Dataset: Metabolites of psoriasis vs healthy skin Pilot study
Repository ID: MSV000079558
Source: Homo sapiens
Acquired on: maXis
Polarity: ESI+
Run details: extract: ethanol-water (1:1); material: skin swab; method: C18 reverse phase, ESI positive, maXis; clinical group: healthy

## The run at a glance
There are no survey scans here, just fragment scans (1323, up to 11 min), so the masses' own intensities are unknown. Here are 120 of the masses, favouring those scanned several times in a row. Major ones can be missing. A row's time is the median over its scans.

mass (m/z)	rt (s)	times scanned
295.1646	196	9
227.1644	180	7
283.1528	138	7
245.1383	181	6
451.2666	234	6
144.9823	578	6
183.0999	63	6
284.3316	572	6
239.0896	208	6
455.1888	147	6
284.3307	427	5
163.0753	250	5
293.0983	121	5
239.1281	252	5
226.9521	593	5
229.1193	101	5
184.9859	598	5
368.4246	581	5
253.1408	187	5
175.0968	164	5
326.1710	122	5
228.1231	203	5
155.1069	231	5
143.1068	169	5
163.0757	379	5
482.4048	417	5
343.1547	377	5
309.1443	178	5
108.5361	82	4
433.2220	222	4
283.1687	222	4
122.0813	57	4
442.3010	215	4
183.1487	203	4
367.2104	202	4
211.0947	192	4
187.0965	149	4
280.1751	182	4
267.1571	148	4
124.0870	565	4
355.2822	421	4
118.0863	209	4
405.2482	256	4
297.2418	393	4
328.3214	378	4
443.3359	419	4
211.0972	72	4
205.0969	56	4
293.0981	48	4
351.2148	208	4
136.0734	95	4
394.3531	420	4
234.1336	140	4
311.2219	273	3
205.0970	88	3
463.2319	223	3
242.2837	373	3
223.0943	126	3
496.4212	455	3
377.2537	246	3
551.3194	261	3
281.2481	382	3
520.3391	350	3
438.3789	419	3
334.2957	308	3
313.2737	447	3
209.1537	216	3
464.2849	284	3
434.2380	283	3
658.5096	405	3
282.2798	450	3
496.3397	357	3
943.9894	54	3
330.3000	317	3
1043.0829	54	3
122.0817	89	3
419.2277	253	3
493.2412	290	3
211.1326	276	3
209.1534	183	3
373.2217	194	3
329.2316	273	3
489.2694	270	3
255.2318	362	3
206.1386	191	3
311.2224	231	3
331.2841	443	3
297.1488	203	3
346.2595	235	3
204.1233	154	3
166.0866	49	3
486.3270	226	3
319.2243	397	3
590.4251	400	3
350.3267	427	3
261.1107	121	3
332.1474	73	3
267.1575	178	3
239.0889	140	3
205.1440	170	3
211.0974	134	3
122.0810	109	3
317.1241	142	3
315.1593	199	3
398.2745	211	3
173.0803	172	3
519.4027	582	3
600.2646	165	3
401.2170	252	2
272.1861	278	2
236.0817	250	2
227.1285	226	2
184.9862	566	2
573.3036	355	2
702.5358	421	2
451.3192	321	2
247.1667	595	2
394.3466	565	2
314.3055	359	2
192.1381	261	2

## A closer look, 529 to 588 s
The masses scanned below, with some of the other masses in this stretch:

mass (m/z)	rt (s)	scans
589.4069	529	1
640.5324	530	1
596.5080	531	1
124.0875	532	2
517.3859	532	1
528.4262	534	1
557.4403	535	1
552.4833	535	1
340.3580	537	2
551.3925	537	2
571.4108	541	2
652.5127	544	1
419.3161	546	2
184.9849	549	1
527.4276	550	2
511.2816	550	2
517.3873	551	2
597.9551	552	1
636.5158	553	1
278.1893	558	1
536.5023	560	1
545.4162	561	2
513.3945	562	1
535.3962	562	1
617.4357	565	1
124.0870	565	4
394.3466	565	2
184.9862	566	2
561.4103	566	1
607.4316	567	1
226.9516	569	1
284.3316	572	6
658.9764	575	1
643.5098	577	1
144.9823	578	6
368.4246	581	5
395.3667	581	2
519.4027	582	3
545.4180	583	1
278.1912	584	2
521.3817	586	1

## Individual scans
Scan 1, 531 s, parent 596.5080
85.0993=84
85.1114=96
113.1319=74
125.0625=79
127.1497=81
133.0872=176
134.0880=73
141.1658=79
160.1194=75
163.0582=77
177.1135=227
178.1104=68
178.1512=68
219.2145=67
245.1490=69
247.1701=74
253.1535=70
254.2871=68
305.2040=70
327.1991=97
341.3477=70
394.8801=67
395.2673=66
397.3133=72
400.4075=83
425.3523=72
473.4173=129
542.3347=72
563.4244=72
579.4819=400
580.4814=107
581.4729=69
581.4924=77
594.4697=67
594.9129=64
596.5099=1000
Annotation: Precursor loses NH3 to 579.4819. Low-mass fragments fit 113.1319 C8H17+. No formula scored well. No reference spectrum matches.

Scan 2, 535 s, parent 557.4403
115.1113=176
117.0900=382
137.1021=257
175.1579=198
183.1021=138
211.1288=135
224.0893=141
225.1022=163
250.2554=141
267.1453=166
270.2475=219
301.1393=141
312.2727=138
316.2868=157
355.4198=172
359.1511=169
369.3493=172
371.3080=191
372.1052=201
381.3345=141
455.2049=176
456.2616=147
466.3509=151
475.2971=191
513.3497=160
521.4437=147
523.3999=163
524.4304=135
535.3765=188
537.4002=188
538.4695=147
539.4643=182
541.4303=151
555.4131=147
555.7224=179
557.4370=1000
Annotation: Best ion formula, uncertain: C30H62NaO7+. This ion alone may not settle the call. Some main peaks are unassigned, so the spectrum may be mixed.

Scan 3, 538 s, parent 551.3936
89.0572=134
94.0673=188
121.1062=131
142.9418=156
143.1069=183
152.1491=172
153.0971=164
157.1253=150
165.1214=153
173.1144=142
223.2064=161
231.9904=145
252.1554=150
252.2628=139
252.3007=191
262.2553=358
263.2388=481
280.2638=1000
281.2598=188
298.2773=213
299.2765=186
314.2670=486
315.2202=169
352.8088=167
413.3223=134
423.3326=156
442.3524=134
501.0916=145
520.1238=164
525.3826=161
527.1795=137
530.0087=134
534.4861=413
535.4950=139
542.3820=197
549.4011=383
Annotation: Low-mass fragments fit 143.1069 C8H15O2+. No formula scored well. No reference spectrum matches.

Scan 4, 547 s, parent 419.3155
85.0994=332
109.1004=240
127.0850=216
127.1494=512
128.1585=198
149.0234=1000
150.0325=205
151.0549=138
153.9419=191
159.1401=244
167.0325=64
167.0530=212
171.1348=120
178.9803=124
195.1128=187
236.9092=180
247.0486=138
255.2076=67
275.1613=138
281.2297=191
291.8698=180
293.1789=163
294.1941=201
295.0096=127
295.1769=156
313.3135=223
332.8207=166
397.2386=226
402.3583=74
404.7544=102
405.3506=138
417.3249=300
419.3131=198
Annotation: Best ion formula, uncertain: C26H43O4+. Some main peaks are unassigned, so the spectrum may be mixed.

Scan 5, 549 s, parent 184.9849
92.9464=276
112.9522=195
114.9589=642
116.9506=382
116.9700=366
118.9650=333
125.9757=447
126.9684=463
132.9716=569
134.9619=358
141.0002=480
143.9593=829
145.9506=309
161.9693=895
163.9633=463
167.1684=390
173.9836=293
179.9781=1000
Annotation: Reads as inorganic or metal-containing ion.

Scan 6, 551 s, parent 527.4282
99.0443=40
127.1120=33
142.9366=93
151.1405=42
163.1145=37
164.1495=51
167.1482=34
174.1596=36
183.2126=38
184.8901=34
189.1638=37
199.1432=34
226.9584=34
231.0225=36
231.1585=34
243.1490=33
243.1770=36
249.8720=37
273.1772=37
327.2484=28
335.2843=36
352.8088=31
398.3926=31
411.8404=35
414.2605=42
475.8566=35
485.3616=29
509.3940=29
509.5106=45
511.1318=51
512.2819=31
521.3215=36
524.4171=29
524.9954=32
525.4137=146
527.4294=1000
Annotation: Low-mass fragments fit 174.1596 C8H20N3O+, 127.1120 C8H15O+, 99.0443 C5H7O2+. No formula scored well. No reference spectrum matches.

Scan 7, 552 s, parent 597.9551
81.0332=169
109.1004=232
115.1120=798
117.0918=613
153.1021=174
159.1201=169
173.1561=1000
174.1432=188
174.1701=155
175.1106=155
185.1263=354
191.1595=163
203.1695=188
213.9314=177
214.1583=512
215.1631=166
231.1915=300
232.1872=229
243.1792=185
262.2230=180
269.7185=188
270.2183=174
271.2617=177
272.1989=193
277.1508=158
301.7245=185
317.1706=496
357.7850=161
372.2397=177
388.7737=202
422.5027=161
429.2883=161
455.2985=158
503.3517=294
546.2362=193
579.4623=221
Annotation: Low-mass fragments fit 153.1021 C8H13N2O+, 115.1120 C7H15O+, 81.0332 C5H5O+. No formula scored well. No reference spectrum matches.

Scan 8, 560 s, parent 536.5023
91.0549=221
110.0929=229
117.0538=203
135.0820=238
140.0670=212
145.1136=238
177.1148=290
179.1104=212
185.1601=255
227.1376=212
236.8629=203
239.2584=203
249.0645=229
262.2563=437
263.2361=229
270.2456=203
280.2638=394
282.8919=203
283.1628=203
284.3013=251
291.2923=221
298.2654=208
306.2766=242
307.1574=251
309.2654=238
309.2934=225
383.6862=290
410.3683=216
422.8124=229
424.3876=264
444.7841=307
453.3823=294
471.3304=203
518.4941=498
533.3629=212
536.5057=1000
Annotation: Best ion formula, uncertain: C34H66NO3+. A better scan would help confirm this.

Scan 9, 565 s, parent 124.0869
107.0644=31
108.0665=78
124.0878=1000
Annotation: Ion formula C6H10N3+; adduct and structure open. A better scan would help confirm this.

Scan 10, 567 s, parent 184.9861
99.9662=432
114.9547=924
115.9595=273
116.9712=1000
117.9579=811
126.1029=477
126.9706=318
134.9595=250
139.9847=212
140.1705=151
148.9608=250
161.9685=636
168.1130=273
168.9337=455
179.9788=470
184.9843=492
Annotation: Reads as inorganic or metal-containing ion.

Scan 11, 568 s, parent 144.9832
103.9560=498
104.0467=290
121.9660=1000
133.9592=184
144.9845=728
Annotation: Reads as inorganic or metal-containing ion. A better scan would help confirm this.

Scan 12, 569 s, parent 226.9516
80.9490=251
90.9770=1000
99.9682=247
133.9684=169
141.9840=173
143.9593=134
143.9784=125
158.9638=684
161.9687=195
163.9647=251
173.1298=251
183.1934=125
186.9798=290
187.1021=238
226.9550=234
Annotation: Reads as salt cluster ion.

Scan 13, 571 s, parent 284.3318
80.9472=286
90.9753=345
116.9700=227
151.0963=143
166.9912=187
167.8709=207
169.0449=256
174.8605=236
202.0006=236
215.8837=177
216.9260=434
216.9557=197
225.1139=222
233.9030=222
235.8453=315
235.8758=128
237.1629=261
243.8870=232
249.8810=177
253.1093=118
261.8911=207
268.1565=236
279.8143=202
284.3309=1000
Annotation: Best ion formula, uncertain: C19H42N+. This spectrum alone may not be enough to confirm it. Some main peaks are unassigned, so the spectrum may be mixed.

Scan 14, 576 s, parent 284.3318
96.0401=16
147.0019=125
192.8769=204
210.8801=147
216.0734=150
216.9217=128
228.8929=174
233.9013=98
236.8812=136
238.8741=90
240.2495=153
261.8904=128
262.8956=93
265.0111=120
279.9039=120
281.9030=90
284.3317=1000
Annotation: Best ion formula, uncertain: C19H42N+. This spectrum alone may not be enough to confirm it. Some main peaks are unassigned, so the spectrum may be mixed.

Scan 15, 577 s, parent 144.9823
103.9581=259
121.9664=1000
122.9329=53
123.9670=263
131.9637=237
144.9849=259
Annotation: Reads as inorganic or metal-containing ion.

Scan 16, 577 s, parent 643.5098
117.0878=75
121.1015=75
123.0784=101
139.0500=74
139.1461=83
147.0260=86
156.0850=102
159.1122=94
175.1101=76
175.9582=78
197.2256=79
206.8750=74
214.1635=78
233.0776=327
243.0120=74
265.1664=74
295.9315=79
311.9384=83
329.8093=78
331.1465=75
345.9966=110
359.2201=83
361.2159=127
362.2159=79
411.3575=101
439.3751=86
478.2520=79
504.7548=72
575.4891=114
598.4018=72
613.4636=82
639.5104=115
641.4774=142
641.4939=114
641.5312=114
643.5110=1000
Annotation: Low-mass fragments fit 139.0500 C6H7N2O2+, 121.1015 C9H13+. No formula scored well. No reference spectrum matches.

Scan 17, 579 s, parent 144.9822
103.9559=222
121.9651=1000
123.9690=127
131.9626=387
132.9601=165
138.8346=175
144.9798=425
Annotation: Reads as inorganic or metal-containing ion.

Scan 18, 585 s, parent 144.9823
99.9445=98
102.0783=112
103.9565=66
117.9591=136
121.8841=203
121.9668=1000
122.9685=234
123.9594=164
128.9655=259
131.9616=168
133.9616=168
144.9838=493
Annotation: Reads as inorganic or metal-containing ion.

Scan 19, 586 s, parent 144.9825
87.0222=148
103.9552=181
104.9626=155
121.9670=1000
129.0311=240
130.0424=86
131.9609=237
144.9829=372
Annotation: Probably not a sample metabolite as such: iron adduct ion, FeC3H7NO2+.

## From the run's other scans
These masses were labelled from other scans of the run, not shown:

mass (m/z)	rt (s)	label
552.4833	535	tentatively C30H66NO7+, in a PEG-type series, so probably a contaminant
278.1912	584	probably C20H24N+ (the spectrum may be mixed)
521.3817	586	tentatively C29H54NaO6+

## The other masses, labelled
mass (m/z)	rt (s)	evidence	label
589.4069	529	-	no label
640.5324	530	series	probably an ethoxylated polymer, one of a series with steps of C2H4O
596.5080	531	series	probably an ethoxylated polymer, one of a series with steps of C2H4O
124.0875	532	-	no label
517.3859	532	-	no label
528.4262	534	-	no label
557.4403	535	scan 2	tentatively C30H62NaO7+ (the spectrum may be mixed)
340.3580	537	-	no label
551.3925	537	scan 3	no label
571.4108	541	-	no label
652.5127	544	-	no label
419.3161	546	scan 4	tentatively C26H43O4+ (the spectrum may be mixed)
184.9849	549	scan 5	probably an inorganic or metal-containing ion
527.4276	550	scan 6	no label
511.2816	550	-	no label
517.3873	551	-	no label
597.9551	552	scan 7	no label
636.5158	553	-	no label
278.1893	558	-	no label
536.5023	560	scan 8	tentatively C34H66NO3+
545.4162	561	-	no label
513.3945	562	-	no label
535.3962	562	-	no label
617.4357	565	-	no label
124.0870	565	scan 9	probably C6H10N3+
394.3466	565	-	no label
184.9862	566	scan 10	probably an inorganic or metal-containing ion
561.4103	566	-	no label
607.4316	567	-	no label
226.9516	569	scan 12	probably a salt cluster ion
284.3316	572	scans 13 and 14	tentatively C19H42N+ (the spectrum may be mixed)
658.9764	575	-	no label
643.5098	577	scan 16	no label
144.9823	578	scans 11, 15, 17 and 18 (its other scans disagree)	probably an inorganic or metal-containing ion
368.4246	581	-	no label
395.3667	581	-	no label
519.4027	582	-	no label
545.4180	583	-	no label